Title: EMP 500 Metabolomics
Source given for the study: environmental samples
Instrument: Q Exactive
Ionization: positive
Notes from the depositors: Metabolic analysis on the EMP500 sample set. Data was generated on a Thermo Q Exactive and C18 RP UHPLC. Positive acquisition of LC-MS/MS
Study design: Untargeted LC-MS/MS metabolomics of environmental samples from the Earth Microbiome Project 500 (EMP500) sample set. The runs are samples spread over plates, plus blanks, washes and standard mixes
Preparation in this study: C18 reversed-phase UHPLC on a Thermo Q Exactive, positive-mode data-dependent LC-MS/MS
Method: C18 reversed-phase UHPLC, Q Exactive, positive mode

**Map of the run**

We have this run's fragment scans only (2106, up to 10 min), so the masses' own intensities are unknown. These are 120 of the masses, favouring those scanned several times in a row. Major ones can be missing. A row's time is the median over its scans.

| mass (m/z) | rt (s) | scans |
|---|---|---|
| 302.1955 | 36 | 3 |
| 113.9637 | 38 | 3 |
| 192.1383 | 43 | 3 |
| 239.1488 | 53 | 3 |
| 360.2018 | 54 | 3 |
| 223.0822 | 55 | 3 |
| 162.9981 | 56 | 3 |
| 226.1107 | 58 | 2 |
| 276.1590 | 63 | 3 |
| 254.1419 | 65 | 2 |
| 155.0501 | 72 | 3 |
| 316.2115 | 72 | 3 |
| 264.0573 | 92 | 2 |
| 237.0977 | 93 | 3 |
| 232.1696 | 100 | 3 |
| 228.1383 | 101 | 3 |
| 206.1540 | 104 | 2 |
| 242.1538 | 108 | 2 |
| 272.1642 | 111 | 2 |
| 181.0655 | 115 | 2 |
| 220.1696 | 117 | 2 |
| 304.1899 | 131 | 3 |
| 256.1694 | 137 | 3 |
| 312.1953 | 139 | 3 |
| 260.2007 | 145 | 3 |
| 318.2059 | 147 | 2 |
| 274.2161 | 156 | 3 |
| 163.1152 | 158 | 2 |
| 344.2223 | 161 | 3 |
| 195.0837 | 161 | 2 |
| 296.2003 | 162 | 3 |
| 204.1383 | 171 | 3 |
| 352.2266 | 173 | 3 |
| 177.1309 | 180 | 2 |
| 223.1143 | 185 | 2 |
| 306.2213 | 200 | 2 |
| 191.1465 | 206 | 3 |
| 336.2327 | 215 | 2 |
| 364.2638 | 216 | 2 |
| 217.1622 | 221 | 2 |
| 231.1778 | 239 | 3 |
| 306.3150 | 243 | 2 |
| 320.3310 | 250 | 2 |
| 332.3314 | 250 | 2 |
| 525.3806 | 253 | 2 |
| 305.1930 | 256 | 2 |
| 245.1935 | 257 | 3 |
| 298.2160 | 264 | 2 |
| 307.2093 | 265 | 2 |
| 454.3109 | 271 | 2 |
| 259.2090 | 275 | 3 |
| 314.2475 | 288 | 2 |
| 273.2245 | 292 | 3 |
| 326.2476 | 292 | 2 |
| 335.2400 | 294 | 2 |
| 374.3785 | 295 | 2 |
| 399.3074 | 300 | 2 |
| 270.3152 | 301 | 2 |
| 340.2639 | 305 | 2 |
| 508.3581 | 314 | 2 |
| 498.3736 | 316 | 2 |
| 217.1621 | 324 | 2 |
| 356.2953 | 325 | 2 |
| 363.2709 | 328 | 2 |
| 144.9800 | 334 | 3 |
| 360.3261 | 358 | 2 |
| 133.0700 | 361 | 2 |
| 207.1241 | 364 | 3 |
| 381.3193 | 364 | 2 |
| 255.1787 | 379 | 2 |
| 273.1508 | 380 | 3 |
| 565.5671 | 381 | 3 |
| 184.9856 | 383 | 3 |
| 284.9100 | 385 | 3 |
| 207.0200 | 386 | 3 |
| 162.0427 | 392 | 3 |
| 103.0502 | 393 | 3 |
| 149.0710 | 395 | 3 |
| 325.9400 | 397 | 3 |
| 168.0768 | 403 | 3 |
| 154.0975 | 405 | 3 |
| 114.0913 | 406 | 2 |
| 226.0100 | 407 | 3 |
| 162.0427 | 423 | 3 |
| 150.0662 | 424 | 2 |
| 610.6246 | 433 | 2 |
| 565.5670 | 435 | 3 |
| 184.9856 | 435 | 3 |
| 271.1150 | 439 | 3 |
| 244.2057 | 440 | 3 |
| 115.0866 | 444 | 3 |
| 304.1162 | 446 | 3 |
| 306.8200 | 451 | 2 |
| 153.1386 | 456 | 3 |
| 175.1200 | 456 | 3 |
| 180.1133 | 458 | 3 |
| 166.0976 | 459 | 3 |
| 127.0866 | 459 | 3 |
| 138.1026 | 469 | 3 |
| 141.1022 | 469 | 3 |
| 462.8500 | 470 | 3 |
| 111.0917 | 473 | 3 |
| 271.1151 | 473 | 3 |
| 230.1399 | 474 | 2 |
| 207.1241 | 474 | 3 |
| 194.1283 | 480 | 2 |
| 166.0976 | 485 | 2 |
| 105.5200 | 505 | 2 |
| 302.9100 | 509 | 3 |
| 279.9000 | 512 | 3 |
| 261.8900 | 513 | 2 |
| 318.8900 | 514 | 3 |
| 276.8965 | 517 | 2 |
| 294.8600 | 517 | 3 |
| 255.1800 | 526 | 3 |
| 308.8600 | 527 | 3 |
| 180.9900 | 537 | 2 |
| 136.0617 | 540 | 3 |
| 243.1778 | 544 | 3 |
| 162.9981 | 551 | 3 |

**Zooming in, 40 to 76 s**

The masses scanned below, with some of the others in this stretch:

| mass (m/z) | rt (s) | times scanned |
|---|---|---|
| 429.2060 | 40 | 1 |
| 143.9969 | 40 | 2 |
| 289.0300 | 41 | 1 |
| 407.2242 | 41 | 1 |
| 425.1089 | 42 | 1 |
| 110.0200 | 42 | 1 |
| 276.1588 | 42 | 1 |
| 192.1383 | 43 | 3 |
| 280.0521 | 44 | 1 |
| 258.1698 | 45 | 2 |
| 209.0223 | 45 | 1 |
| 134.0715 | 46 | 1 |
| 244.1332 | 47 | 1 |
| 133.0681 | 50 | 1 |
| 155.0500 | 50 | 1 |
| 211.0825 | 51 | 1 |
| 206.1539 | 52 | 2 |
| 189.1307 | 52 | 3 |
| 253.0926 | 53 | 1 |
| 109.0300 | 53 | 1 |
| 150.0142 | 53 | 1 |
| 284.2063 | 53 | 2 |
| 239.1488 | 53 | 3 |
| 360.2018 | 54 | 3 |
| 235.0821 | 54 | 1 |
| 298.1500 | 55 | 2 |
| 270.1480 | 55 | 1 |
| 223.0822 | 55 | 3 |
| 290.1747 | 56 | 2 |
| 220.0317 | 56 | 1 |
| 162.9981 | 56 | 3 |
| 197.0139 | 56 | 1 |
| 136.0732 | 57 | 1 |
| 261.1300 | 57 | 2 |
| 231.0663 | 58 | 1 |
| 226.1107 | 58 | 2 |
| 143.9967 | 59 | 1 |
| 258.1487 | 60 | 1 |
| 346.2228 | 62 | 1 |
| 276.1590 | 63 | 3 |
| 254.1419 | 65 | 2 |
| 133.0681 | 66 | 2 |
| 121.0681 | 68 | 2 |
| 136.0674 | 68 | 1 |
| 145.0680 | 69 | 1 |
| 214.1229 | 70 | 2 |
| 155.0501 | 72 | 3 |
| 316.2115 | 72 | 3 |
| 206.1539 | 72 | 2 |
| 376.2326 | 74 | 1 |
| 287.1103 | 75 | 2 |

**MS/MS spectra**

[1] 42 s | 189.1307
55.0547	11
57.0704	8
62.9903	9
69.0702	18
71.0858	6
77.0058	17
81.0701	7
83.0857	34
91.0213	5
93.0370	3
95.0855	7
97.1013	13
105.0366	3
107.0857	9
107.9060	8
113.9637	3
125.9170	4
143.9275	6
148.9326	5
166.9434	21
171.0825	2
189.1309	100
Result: C10H21OS+; most likely C10H20OS as [M+H]+. No structure assigned.
Peaks: m/z 55.0547 C4H7+ | m/z 57.0704 C4H9+ | m/z 62.9903 CH3OS+ | m/z 69.0702 C5H9+ | m/z 71.0858 C5H11+ | m/z 77.0058 C2H5OS+ | m/z 81.0701 C6H9+ | m/z 83.0857 C6H11+ | m/z 91.0213 C3H7OS+ | m/z 93.0370 C3H9OS+ | m/z 95.0855 C7H11+ | m/z 97.1013 C7H13+ | m/z 105.0366 C4H9OS+ | m/z 107.0857 C8H11+ | m/z 189.1309 precursor

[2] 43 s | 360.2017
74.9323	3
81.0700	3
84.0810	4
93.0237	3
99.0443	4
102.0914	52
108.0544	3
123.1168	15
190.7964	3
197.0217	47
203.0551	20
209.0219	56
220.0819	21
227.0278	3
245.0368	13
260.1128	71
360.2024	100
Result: C17H30NO7+; most likely C17H29NO7 as [M+H]+. No structure assigned. This scan alone may not settle the call.
Peaks: m/z 81.0700 C6H9+ | m/z 84.0810 C5H10N+ | m/z 99.0443 C5H7O2+ | m/z 102.0914 C5H12NO+ | m/z 123.1168 C9H15+ | m/z 203.0551 C8H11O6+ | m/z 220.0819 C8H14NO6+ | m/z 260.1128 C11H18NO6+ | m/z 360.2024 precursor
Ranked candidates for C17H29NO7 [M+H]+: 11% CC1(C)CC(OC(=O)CC(CC(=O)O)C(=O)O)CC(C)(C)N1CCO (in silico) | 89% none of these

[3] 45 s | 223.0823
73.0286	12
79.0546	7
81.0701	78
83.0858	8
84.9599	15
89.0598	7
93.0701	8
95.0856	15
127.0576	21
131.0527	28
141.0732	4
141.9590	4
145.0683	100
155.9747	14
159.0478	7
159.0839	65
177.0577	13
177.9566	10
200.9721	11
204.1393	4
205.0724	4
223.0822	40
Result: Tentative composition C9H19O2S2+.
Peaks: m/z 73.0286 C3H5O2+ | m/z 79.0546 C6H7+ | m/z 81.0701 C6H9+ | m/z 83.0858 C6H11+ | m/z 93.0701 C7H9+ | m/z 95.0856 C7H11+ | m/z 127.0576 C7H11S+ | m/z 131.0527 C6H11OS+ | m/z 145.0683 C7H13OS+ | m/z 159.0478 C7H11O2S+ | m/z 159.0839 C8H15OS+ | m/z 205.0724 C9H17OS2+ | m/z 223.0822 precursor

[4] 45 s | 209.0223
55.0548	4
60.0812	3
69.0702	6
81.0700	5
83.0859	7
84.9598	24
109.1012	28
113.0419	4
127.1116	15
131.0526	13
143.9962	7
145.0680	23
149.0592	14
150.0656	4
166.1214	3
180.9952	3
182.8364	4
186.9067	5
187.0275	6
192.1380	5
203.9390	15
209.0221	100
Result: Fragments with one fitting formula: 69.0702 C5H9+, 55.0548 C4H7+. Formula: undetermined. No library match.

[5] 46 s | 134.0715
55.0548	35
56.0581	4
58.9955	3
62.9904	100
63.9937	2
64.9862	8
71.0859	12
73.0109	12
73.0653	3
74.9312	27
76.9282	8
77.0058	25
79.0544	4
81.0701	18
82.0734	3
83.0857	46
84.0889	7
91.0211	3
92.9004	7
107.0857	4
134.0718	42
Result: C6H13OS+; most likely C6H12OS as [M+H]+. No structure assigned. The selected precursor is its M+1 isotope peak.

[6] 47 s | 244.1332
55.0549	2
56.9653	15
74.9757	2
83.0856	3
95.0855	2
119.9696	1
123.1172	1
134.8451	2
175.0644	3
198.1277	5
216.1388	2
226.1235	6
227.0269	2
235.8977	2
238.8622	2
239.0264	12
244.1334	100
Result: Tentative composition C15H18NO2+.

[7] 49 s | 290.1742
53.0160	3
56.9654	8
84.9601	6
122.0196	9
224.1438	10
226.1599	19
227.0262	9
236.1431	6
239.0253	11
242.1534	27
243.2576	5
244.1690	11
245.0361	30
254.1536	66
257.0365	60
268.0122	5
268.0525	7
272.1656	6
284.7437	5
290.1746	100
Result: Precursor loses 2 H2O to 254.1536, CH2O2 to 244.1690. Formula: undetermined. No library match.

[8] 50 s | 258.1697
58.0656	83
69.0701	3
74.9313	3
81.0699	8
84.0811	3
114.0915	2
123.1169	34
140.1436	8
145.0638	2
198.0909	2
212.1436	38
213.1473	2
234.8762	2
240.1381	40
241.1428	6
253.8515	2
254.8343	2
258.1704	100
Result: C13H24NO4+; most likely C13H23NO4 as [M+H]+. No structure assigned.
Peaks: m/z 58.0656 C3H8N+ | m/z 81.0699 C6H9+ | m/z 84.0811 C5H10N+ | m/z 123.1169 C9H15+ | m/z 140.1436 C9H18N+ | m/z 258.1704 precursor
Ranked candidates for C13H23NO4 [M+H]+: 35% 4-oxo-4-(2,2,6,6-tetramethylpiperidin-4-yl)oxybutanoic acid, CC1(C)CC(OC(=O)CCC(=O)O)CC(C)(C)N1 | 3% COC(=O)CC(=O)OC1CC(C)(C)NC(C)(C)C1 | 62% none of these

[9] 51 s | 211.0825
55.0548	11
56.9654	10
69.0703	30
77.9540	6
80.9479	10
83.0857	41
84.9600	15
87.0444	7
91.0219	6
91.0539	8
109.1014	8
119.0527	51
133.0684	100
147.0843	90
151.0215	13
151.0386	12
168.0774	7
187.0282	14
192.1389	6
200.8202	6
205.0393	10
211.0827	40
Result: Fragments with one fitting formula: 91.0539 C7H7+, 87.0444 C4H7O2+. Formula candidates: C8H19O2S2+ 0.18. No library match.

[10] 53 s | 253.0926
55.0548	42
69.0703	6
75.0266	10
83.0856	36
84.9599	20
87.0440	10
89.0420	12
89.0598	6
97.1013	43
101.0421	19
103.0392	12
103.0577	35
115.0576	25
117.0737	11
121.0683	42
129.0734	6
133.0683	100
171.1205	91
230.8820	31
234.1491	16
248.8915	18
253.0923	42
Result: Fragments with one fitting formula: 103.0392 C4H7O3+, 89.0598 C4H9O2+, 87.0440 C4H7O2+, 55.0548 C4H7+. Formula candidates: C10H21O3S2+ 0.41. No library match.

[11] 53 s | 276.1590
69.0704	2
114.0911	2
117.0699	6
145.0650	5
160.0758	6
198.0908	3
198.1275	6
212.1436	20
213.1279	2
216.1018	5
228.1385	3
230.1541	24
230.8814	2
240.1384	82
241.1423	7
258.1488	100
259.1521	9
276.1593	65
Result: C16H22NO3+; most likely C16H21NO3 as [M+H]+. No structure assigned.
Peaks: m/z 117.0699 C9H9+ | m/z 145.0650 C10H9O+ | m/z 160.0758 C10H10NO+ | m/z 198.1275 C14H16N+ | m/z 212.1436 C15H18N+ | m/z 216.1018 C13H14NO2+ | m/z 230.1541 C15H20NO+ | m/z 240.1384 C16H18NO+ | m/z 258.1488 C16H20NO2+ | m/z 276.1593 precursor

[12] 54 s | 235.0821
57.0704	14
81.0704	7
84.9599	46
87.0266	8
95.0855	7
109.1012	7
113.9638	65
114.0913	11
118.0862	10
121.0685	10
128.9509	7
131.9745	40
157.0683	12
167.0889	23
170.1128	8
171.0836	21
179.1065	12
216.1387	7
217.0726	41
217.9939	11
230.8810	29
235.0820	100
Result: Precursor loses H2O to 217.0726. Fragments with one fitting formula: 57.0704 C4H9+. Formula: undetermined. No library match.

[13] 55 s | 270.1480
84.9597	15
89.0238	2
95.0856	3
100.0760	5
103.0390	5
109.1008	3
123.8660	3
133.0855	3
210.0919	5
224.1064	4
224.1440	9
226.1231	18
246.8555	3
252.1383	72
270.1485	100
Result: Ion formula C17H20NO2+; adduct and structure open.
Peaks: m/z 95.0856 C7H11+ | m/z 100.0760 C5H10NO+ | m/z 210.0919 C14H12NO+ | m/z 224.1064 C15H14NO+ | m/z 224.1440 C16H18N+ | m/z 226.1231 C15H16NO+ | m/z 252.1383 C17H18NO+ | m/z 270.1485 precursor

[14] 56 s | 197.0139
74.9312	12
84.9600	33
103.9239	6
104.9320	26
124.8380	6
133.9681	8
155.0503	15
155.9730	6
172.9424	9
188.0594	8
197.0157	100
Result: Likely inorganic or metal-containing ion.

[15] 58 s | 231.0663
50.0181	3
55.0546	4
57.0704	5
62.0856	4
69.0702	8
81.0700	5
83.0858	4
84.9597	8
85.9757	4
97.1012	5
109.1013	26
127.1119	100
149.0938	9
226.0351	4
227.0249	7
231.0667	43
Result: Formula candidates: C8H16NaO4S+ 0.10. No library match.

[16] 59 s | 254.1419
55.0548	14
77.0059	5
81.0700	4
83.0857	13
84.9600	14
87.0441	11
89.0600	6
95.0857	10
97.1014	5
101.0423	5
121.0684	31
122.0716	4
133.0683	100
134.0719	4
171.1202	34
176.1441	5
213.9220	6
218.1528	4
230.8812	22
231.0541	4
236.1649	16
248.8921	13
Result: Fragments with one fitting formula: 95.0857 C7H11+, 89.0600 C4H9O2+, 83.0857 C6H11+, 55.0548 C4H7+. Formula candidates: C10H24NO4S+ 0.21. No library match.

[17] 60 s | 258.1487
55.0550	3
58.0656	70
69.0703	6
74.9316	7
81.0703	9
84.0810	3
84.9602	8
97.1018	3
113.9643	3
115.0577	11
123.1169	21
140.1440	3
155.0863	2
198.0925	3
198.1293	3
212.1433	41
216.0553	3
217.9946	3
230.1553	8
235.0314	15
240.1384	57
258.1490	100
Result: Elutes with scan 11, and the two masses fit one molecule, C16H21NO3, as [M+H]+ there and [M+H-H2O]+ here. That would make the ion C16H20NO2+.
Peaks: m/z 55.0550 C4H7+ | m/z 58.0656 C3H8N+ | m/z 69.0703 C5H9+ | m/z 81.0703 C6H9+ | m/z 97.1018 C7H13+ | m/z 123.1169 C9H15+ | m/z 198.0925 C13H12NO+ | m/z 212.1433 C15H18N+ | m/z 230.1553 C15H20NO+ | m/z 240.1384 C16H18NO+ | m/z 258.1490 precursor

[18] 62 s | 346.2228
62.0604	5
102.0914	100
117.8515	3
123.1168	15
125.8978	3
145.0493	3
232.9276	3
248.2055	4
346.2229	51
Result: C17H32NO6+; most likely C17H31NO6 as [M+H]+. No structure assigned.
Peaks: m/z 62.0604 C2H8NO+ | m/z 102.0914 C5H12NO+ | m/z 123.1168 C9H15+ | m/z 346.2229 precursor
Ranked candidates for C17H31NO6 [M+H]+: 16% CC1(C)CC(OC(=O)CCC(=O)OCCO)CC(C)(C)N1CCO (in silico) | 5% CC1(C)CC(OCCOC(=O)CCC(=O)O)CC(C)(C)N1CCO (in silico) | 79% none of these

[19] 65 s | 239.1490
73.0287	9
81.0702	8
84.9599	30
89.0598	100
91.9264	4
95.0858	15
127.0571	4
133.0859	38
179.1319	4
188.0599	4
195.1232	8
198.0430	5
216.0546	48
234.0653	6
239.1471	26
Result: C10H23O6+; most likely C10H22O6 as [M+H]+. No structure assigned.
Peaks: m/z 73.0287 C3H5O2+ | m/z 81.0702 C6H9+ | m/z 89.0598 C4H9O2+ | m/z 95.0858 C7H11+ | m/z 133.0859 C6H13O3+ | m/z 195.1232 C8H19O5+ | m/z 239.1471 precursor

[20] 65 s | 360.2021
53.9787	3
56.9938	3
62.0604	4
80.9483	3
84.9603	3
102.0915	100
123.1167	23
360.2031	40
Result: C17H30NO7+; most likely C17H29NO7 as [M+H]+. No structure assigned.
Peaks: m/z 62.0604 C2H8NO+ | m/z 102.0915 C5H12NO+ | m/z 123.1167 C9H15+ | m/z 360.2031 precursor
Ranked candidates for C17H29NO7 [M+H]+: 13% CC1(C)CC(OC(=O)CC(CC(=O)O)C(=O)O)CC(C)(C)N1CCO (in silico) | 87% none of these

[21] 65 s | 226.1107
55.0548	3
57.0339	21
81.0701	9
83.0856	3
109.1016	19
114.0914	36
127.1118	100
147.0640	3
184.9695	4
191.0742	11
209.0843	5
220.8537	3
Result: Best formula C8H19NO4S as [M+H]+; not identified further.
Peaks: m/z 57.0339 C3H5O+ | m/z 81.0701 C6H9+ | m/z 109.1016 C8H13+ | m/z 114.0914 C6H12NO+ | m/z 127.1118 C8H15O+ | m/z 191.0742 C8H15O3S+ | m/z 209.0843 C8H17O4S+

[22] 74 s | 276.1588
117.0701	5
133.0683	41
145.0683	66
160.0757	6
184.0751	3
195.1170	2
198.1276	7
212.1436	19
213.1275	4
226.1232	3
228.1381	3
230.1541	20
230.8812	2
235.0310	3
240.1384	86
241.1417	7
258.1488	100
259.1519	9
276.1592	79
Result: C16H22NO3+; most likely C16H21NO3 as [M+H]+. No structure assigned.
Peaks: m/z 117.0701 C9H9+ | m/z 160.0757 C10H10NO+ | m/z 198.1276 C14H16N+ | m/z 212.1436 C15H18N+ | m/z 213.1275 C15H17O+ | m/z 230.1541 C15H20NO+ | m/z 240.1384 C16H18NO+ | m/z 258.1488 C16H20NO2+ | m/z 276.1592 precursor

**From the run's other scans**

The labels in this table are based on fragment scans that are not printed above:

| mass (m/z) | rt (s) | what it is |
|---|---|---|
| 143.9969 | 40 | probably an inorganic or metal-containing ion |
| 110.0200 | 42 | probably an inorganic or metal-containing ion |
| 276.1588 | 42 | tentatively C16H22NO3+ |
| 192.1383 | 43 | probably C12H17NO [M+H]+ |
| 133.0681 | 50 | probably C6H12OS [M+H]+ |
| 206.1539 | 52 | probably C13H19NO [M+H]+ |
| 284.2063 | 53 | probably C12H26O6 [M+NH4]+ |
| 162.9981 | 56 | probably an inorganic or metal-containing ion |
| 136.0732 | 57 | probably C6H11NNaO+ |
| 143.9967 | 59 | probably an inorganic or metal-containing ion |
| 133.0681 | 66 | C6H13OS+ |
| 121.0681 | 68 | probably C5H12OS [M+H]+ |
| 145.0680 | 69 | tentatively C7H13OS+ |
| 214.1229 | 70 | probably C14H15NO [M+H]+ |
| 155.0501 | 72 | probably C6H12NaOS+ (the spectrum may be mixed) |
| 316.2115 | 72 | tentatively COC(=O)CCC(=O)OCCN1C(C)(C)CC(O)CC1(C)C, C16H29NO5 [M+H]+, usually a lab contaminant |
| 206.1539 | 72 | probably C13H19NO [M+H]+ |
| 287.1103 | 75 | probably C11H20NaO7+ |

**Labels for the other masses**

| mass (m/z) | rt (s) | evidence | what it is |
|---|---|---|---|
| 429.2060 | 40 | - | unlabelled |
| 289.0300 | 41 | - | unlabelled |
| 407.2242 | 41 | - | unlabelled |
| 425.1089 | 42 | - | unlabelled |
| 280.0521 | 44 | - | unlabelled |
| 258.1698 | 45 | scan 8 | probably C13H23NO4 [M+H]+ |
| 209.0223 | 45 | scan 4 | unlabelled |
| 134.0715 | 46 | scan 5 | perhaps an isotope peak of C6H13OS+ |
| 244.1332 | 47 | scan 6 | tentatively C15H18NO2+ |
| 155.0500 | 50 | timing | probably [M+Na]+ of the molecule that gives 133.0681 (C6H12OS) |
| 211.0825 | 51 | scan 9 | unlabelled |
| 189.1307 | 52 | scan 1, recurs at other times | probably C10H20OS [M+H]+ (perhaps background, or a peak's tail) |
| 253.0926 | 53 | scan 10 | unlabelled |
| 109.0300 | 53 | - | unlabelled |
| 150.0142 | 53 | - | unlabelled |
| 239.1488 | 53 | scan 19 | probably C10H22O6 [M+H]+ |
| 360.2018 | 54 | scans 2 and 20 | probably C17H29NO7 [M+H]+ |
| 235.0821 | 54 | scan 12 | unlabelled |
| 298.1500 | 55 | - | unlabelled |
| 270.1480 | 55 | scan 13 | C17H20NO2+ |
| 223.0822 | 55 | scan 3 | tentatively C9H19O2S2+ |
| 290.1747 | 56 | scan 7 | unlabelled |
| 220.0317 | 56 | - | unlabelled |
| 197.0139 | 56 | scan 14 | probably an inorganic or metal-containing ion |
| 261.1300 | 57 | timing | probably [M+Na]+ of the molecule that gives 239.1488 (C10H22O6) |
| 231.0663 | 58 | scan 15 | unlabelled |
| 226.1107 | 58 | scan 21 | probably C8H19NO4S [M+H]+ |
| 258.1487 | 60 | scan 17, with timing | probably [M+H-H2O]+ of the molecule that gives 276.1590 (C16H21NO3) |
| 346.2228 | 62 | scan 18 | probably C17H31NO6 [M+H]+ |
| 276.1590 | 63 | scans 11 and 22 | probably C16H21NO3 [M+H]+ |
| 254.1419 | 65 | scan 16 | unlabelled |
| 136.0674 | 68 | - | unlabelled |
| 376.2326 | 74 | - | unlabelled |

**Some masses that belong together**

- At 50 s, 2 masses probably come from one molecule, C6H12OS: 133.0681 [M+H]+ and 155.0500 [M+Na]+.
- At 53 s, 2 masses probably come from one molecule, C10H22O6: 239.1488 [M+H]+ and 261.1300 [M+Na]+.
- At 63 s, 2 masses probably come from one molecule, C16H21NO3: 276.1590 [M+H]+ and 258.1487 [M+H-H2O]+.